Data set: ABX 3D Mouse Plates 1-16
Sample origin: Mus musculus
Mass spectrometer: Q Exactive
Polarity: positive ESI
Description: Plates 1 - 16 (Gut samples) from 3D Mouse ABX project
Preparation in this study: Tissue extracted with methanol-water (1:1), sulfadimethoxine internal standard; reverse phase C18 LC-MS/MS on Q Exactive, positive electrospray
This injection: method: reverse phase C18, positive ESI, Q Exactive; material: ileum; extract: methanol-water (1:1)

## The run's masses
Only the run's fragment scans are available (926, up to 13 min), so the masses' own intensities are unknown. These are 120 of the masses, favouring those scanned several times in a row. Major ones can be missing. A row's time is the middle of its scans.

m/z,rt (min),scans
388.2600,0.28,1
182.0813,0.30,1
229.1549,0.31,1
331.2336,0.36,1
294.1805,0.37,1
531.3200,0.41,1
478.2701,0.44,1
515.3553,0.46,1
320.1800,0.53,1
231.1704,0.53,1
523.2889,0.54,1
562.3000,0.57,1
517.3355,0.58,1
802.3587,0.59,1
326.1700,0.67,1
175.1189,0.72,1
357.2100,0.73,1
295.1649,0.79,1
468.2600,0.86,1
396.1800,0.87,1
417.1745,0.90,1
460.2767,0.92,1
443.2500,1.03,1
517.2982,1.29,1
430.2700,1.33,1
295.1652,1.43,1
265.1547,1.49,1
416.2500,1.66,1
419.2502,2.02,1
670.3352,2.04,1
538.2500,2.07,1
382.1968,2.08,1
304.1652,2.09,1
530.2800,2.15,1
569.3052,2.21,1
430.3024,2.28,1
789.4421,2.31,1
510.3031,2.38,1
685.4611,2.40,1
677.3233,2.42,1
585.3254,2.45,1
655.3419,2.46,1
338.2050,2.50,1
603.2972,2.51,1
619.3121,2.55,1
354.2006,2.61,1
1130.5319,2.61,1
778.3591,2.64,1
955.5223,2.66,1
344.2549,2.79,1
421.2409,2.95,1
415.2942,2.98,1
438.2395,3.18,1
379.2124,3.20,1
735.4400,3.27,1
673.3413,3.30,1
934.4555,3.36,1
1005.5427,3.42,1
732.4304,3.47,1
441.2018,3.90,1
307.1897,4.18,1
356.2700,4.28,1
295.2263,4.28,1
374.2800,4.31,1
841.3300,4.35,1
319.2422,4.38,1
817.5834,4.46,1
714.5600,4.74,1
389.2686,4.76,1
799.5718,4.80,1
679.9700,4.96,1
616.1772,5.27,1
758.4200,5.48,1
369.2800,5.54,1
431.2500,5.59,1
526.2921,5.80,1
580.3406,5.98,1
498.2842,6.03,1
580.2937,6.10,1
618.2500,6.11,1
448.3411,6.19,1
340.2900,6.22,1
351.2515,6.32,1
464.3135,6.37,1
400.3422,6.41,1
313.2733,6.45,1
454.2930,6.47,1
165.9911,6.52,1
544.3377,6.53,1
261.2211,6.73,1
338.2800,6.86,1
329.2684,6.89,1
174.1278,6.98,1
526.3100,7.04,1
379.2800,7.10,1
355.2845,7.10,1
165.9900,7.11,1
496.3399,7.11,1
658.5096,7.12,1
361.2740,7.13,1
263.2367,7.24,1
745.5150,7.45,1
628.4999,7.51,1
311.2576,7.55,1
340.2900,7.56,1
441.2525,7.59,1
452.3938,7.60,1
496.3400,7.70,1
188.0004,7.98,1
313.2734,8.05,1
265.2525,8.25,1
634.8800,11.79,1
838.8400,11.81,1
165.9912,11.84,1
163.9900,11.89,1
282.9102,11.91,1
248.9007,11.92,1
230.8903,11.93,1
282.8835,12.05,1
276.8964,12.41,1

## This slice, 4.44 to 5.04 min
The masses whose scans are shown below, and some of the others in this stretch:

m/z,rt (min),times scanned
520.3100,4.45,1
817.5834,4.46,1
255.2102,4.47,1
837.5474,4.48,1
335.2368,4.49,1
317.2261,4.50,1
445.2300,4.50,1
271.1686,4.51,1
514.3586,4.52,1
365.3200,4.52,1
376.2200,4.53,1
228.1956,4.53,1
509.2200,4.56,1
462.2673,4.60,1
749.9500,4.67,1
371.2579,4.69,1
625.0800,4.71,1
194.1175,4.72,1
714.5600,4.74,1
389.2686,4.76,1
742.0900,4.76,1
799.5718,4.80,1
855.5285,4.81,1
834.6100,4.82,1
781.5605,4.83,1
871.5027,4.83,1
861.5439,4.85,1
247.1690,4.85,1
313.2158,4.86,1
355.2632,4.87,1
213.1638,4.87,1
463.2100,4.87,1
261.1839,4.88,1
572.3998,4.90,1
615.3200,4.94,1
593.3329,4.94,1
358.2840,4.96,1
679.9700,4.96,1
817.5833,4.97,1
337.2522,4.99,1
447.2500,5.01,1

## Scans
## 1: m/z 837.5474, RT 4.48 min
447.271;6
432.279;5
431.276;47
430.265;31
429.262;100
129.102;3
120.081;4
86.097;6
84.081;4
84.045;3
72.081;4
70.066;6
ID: Tentative composition C48H78NaO10+.
Candidates for C48H78O10 [M+Na]+, with the chance of each:
  CC(CCC(=O)OC1(O)CCC2(C)C(CC(O)C3C2CC(O)C2(C)C(C(C)CCC(=O)O)CCC32)C1)C1CCC2C3C(O)CC4CC(O)CCC4(C)C3CC(O)C12C (in silico) 0.17
  something else 0.83
Fragment ions:
  m/z 429.262 C24H38NaO5+
  m/z 431.276 C24H40NaO5+
  m/z 447.271 C24H40NaO6+

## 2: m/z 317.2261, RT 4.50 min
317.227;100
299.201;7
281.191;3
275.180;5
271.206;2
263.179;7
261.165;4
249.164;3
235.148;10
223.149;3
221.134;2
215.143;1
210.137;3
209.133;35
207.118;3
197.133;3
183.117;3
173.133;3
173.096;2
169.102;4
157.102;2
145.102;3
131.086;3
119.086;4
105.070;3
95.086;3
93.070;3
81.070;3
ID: Tentative composition C24H29+.
Fragment ions:
  m/z 81.070 C6H9+
  m/z 93.070 C7H9+
  m/z 95.086 C7H11+
  m/z 105.070 C8H9+
  m/z 119.086 C9H11+
  m/z 131.086 C10H11+
  m/z 145.102 C11H13+
  m/z 157.102 C12H13+
  m/z 169.102 C13H13+
  m/z 173.133 C13H17+
  m/z 183.117 C14H15+
  m/z 197.133 C15H17+
  m/z 207.118 C16H15+
  m/z 209.133 C16H17+
  m/z 223.149 C17H19+ (C7H10 lost)
  m/z 235.148 C18H19+ (C6H10 lost)
  m/z 249.164 C19H21+ (C5H8 lost)
  m/z 261.165 C20H21+ (C4H8 lost)
  m/z 263.179 C20H23+ (C4H6 lost)
  m/z 275.180 C21H23+ (C3H6 lost)
  m/z 317.227 C24H29+ (precursor)

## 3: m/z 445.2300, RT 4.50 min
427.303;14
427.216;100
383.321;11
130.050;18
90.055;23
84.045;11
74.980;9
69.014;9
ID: Fragments with one fitting formula: 130.050 C5H8NO3+, 90.055 C3H8NO2+, 84.045 C4H6NO+.

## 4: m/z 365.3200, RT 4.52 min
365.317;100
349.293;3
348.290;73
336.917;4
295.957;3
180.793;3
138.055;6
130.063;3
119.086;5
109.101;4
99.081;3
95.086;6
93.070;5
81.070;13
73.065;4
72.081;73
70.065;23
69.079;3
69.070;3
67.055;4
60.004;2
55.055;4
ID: Fragments with one fitting formula: 119.086 C9H11+, 95.086 C7H11+, 93.070 C7H9+, 81.070 C6H9+, 73.065 C4H9O+, 72.081 C4H10N+, 70.065 C4H8N+, 67.055 C5H7+, 55.055 C4H7+.

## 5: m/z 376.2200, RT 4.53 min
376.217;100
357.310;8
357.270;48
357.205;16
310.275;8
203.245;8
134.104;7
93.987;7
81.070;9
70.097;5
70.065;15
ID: Fragments with one fitting formula: 81.070 C6H9+, 70.065 C4H8N+.

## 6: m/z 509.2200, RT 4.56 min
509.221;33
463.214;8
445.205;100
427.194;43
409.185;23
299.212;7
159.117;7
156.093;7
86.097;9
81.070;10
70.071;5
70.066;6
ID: Neutral losses: CH2O2 + H2O to 445.205. Fragments with one fitting formula: 159.117 C12H15+, 86.097 C5H12N+, 81.070 C6H9+, 70.066 C4H8N+.

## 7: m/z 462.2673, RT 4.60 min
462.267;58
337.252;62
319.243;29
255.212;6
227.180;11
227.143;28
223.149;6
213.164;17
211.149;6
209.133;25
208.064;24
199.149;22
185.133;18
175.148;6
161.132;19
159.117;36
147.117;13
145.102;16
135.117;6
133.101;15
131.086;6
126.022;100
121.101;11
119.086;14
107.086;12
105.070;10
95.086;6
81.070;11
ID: Tentative composition C26H40NO4S+.
Fragment ions:
  m/z 81.070 C6H9+
  m/z 95.086 C7H11+
  m/z 105.070 C8H9+
  m/z 107.086 C8H11+
  m/z 119.086 C9H11+
  m/z 121.101 C9H13+
  m/z 126.022 C2H8NO3S+
  m/z 131.086 C10H11+
  m/z 133.101 C10H13+
  m/z 135.117 C10H15+
  m/z 145.102 C11H13+
  m/z 147.117 C11H15+
  m/z 159.117 C12H15+
  m/z 175.148 C13H19+
  m/z 185.133 C14H17+
  m/z 199.149 C15H19+
  m/z 208.064 C7H14NO4S+
  m/z 209.133 C16H17+
  m/z 211.149 C16H19+
  m/z 213.164 C16H21+
  m/z 223.149 C17H19+
  m/z 227.143 C16H19O+
  m/z 227.180 C17H23+
  m/z 255.212 C19H27+
  m/z 319.243 C24H31+
  m/z 337.252 C24H33O+
  m/z 462.267 C26H40NO4S+ (precursor)

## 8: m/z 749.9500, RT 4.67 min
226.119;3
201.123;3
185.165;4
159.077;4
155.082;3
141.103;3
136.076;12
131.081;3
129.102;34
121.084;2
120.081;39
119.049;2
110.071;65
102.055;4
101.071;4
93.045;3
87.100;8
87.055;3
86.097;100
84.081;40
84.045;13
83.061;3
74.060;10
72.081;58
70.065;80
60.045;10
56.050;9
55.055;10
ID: Fragments with one fitting formula: 136.076 C8H10NO+, 120.081 C8H10N+, 110.071 C5H8N3+, 86.097 C5H12N+, 84.081 C5H10N+, 84.045 C4H6NO+, 74.060 C3H8NO+, 72.081 C4H10N+, 70.065 C4H8N+, 60.045 C2H6NO+, 56.050 C3H6N+, 55.055 C4H7+.

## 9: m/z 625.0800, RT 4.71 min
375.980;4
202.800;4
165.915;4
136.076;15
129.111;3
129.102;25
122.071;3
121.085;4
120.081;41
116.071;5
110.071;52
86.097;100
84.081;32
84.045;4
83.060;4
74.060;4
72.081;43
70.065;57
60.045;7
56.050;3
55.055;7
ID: Fragments with one fitting formula: 136.076 C8H10NO+, 120.081 C8H10N+, 116.071 C5H10NO2+, 110.071 C5H8N3+, 86.097 C5H12N+, 84.081 C5H10N+, 72.081 C4H10N+, 70.065 C4H8N+, 60.045 C2H6NO+, 55.055 C4H7+.

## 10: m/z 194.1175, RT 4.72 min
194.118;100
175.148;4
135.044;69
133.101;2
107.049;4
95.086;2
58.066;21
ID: Tentatively (4-carboxyphenyl)methyl-trimethylazanium, C[N+](C)(C)Cc1ccc(C(=O)O)cc1 (C11H16NO2, [M]+).
Candidates for C11H16NO2 [M]+, with the chance of each:
  (4-carboxyphenyl)methyl-trimethylazanium, C[N+](C)(C)Cc1ccc(C(=O)O)cc1 0.57
  (3-carboxyphenyl)methyl-trimethylazanium, C[N+](C)(C)Cc1cccc(C(=O)O)c1 0.06
  something else 0.37
Fragment ions:
  m/z 58.066 C3H8N+
  m/z 107.049 C7H7O+ (C4H9NO lost)
  m/z 135.044 C8H7O2+ (C3H9N lost)
  m/z 194.118 C11H16NO2+ (precursor)

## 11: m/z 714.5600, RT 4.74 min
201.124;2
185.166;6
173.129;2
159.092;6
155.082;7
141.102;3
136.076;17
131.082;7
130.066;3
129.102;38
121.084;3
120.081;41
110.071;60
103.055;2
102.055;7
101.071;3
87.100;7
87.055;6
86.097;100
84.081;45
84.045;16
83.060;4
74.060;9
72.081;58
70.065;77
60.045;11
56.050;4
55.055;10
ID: Fragments with one fitting formula: 159.092 C10H11N2+, 136.076 C8H10NO+, 131.082 C5H11N2O2+, 120.081 C8H10N+, 110.071 C5H8N3+, 102.055 C4H8NO2+, 87.055 C3H7N2O+, 86.097 C5H12N+, 84.081 C5H10N+, 84.045 C4H6NO+, 74.060 C3H8NO+, 72.081 C4H10N+, 70.065 C4H8N+, 60.045 C2H6NO+, 55.055 C4H7+.

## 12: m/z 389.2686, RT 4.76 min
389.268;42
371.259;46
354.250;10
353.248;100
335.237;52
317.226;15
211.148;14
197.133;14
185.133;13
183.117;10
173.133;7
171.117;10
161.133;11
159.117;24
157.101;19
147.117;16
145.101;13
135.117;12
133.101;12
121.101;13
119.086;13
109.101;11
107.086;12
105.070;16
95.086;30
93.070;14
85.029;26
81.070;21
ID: Ion C24H37O4+, likely [M+H-2H2O]+ of C24H40O6; structure open. Class: Steroids and steroid derivatives.
Candidates, with the chance of each:
  3beta,7alpha,12alpha-Trihydroxychol-5-en-24-oic Acid, CC(CCC(=O)O)C1CCC2C3C(O)C=C4CC(O)CCC4(C)C3CC(O)C12C as [M+H-H2O]+ 0.11
  CC(CCC(=O)O)C1CCC2C3C(O)C(O)C4CC(O)CCC4(C)C3CC(O)C12C as [M+H-2H2O]+ 0.05
  CC(CCC(=O)O)C1CCC2C3C(=O)C(O)C4CC(O)CCC4(C)C3CCC12C as [M+H-H2O]+ 0.04
  something else 0.80
Fragment ions:
  m/z 81.070 C6H9+
  m/z 85.029 C4H5O2+
  m/z 93.070 C7H9+
  m/z 95.086 C7H11+
  m/z 105.070 C8H9+
  m/z 107.086 C8H11+
  m/z 109.101 C8H13+
  m/z 119.086 C9H11+
  m/z 121.101 C9H13+
  m/z 133.101 C10H13+
  m/z 135.117 C10H15+
  m/z 145.101 C11H13+
  m/z 147.117 C11H15+
  m/z 157.101 C12H13+
  m/z 159.117 C12H15+
  m/z 161.133 C12H17+
  m/z 171.117 C13H15+
  m/z 173.133 C13H17+
  m/z 183.117 C14H15+
  m/z 185.133 C14H17+
  m/z 197.133 C15H17+
  m/z 211.148 C16H19+
  m/z 317.226 C24H29+
  m/z 335.237 C24H31O+ (3 H2O lost)
  m/z 353.248 C24H33O2+ (2 H2O lost)
  m/z 371.259 C24H35O3+ (H2O lost)
  m/z 389.268 C24H37O4+ (precursor)

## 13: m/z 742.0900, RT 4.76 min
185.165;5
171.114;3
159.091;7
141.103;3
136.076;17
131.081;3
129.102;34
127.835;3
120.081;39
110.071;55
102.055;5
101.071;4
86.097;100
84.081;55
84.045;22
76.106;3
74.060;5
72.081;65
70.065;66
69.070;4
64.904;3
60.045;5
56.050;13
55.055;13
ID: Fragments with one fitting formula: 159.091 C10H11N2+, 136.076 C8H10NO+, 120.081 C8H10N+, 110.071 C5H8N3+, 102.055 C4H8NO2+, 86.097 C5H12N+, 84.081 C5H10N+, 84.045 C4H6NO+, 72.081 C4H10N+, 70.065 C4H8N+, 56.050 C3H6N+, 55.055 C4H7+.

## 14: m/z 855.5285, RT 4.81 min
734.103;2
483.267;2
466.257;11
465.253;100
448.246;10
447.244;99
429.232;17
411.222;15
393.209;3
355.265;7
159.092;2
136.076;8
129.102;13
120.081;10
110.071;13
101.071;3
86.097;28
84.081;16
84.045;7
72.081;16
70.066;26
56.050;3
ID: Fragments with one fitting formula: 136.076 C8H10NO+, 120.081 C8H10N+, 110.071 C5H8N3+, 86.097 C5H12N+, 84.081 C5H10N+, 84.045 C4H6NO+, 72.081 C4H10N+, 70.066 C4H8N+.

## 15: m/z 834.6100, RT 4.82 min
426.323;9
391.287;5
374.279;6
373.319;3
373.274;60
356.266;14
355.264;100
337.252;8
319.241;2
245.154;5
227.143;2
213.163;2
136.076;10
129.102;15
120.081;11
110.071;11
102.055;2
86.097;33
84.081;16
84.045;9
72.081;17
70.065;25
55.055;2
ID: Tentative composition C48H84NO10+. Another ion of the same compound would help confirm this.
Fragment ions:
  m/z 70.065 C4H8N+
  m/z 72.081 C4H10N+
  m/z 84.045 C4H6NO+
  m/z 84.081 C5H10N+
  m/z 86.097 C5H12N+
  m/z 120.081 C8H10N+
  m/z 136.076 C8H10NO+
  m/z 245.154 C16H21O2+
  m/z 337.252 C24H33O+
  m/z 355.264 C24H35O2+
  m/z 373.274 C24H37O3+
  m/z 426.323 C24H44NO5+

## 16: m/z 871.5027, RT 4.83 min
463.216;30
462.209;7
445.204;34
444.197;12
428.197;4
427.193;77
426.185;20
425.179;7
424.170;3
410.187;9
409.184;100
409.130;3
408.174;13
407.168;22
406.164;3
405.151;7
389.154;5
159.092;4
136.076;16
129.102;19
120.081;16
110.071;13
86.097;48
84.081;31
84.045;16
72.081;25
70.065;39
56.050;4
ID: Fragments with one fitting formula: 136.076 C8H10NO+, 120.081 C8H10N+, 110.071 C5H8N3+, 86.097 C5H12N+, 84.081 C5H10N+, 84.045 C4H6NO+, 72.081 C4H10N+, 70.065 C4H8N+.

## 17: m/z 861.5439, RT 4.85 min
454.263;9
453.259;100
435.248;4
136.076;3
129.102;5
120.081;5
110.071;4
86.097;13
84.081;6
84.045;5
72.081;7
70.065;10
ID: Fragments with one fitting formula: 86.097 C5H12N+, 84.081 C5H10N+, 72.081 C4H10N+, 70.065 C4H8N+.

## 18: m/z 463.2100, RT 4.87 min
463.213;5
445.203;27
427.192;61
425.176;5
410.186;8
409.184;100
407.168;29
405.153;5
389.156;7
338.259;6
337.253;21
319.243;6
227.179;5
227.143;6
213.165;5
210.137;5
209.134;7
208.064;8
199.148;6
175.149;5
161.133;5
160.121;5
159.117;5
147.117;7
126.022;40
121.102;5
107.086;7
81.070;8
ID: Fragments with one fitting formula: 147.117 C11H15+, 121.102 C9H13+, 107.086 C8H11+, 81.070 C6H9+.

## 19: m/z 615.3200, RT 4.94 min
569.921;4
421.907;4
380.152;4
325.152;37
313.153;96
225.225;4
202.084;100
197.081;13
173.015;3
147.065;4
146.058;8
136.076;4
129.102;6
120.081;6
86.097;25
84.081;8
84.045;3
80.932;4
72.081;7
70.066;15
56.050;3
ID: Fragments with one fitting formula: 120.081 C8H10N+, 86.097 C5H12N+, 84.081 C5H10N+, 72.081 C4H10N+, 70.066 C4H8N+.

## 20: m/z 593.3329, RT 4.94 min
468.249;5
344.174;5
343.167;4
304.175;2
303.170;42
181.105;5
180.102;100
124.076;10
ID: Tentatively Urobilinogen, CCC1=C(C)C(Cc2[nH]c(Cc3[nH]c(CC4NC(=O)C(C)=C4CC)c(C)c3CCC(=O)O)c(CCC(=O)O)c2C)NC1=O (C33H44N4O6, [M+H]+). Class: Tetrapyrroles and derivatives.
Candidates for C33H44N4O6 [M+H]+, with the chance of each:
  Urobilinogen, CCC1=C(C)C(Cc2[nH]c(Cc3[nH]c(CC4NC(=O)C(C)=C4CC)c(C)c3CCC(=O)O)c(CCC(=O)O)c2C)NC1=O 0.70
  CCC1=C(C)C(Cc2[nH]c(Cc3[nH]c(CC4NC(=O)C(CC)=C4C)c(C)c3CCC(=O)O)c(CCC(=O)O)c2C)NC1=O 0.06
  something else 0.24
Fragment ions:
  m/z 124.076 C7H10NO+
  m/z 180.102 C10H14NO2+
  m/z 303.170 C17H23N2O3+
  m/z 343.167 C19H23N2O4+
  m/z 468.249 C26H34N3O5+

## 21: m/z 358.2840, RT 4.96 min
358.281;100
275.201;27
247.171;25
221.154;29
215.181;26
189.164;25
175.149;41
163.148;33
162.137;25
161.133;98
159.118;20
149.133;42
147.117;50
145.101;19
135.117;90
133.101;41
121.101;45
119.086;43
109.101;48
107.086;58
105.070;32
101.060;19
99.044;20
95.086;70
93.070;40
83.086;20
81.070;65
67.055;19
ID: Fragments with one fitting formula: 163.148 C12H19+, 161.133 C12H17+, 159.118 C12H15+, 149.133 C11H17+, 147.117 C11H15+, 145.101 C11H13+, 135.117 C10H15+, 133.101 C10H13+, 121.101 C9H13+, 119.086 C9H11+, 109.101 C8H13+, 107.086 C8H11+, 105.070 C8H9+, 101.060 C5H9O2+, 99.044 C5H7O2+, 95.086 C7H11+, 93.070 C7H9+, 83.086 C6H11+, 81.070 C6H9+, 67.055 C5H7+.

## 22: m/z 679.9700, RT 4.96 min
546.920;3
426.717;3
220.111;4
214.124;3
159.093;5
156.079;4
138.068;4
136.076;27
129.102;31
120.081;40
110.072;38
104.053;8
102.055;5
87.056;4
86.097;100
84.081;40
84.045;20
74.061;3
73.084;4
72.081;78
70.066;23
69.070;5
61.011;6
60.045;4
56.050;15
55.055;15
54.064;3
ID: Fragments with one fitting formula: 136.076 C8H10NO+, 120.081 C8H10N+, 110.072 C5H8N3+, 102.055 C4H8NO2+, 86.097 C5H12N+, 84.081 C5H10N+, 84.045 C4H6NO+, 72.081 C4H10N+, 70.066 C4H8N+, 69.070 C5H9+, 56.050 C3H6N+, 55.055 C4H7+.

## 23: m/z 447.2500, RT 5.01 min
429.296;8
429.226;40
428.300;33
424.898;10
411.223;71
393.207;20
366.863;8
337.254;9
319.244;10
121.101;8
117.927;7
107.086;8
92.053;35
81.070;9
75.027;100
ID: Fragments with one fitting formula: 121.101 C9H13+, 107.086 C8H11+, 81.070 C6H9+.

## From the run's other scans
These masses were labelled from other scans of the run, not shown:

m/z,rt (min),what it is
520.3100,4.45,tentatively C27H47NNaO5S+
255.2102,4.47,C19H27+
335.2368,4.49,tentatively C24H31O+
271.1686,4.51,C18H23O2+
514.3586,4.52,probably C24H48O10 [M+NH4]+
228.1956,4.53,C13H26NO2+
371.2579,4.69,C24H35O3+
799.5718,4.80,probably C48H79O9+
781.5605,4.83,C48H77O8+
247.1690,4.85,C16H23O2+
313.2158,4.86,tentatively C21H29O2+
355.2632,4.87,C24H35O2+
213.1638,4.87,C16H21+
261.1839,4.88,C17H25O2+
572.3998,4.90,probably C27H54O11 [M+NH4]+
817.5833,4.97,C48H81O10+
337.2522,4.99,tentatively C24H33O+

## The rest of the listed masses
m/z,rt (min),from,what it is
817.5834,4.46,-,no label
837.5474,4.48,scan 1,tentatively C48H78NaO10+
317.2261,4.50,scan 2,tentatively C24H29+
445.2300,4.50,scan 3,no label
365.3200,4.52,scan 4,no label
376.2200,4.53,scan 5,no label
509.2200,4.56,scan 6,no label
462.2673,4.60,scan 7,tentatively C26H40NO4S+
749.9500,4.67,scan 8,no label
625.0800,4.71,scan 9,no label
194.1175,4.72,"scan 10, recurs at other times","tentatively (4-carboxyphenyl)methyl-trimethylazanium, C11H16NO2 [M]+, usually a lab contaminant (perhaps background, or a peak's tail)"
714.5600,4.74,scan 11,no label
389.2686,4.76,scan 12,probably C24H40O6 [M+H-2H2O]+
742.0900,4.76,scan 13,no label
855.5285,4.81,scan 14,no label
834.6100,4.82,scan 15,tentatively C48H84NO10+
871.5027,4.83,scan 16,no label
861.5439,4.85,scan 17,no label
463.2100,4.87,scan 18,no label
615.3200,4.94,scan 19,no label
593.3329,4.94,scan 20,"tentatively Urobilinogen, C33H44N4O6 [M+H]+"
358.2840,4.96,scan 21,no label
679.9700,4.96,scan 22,no label
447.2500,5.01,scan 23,no label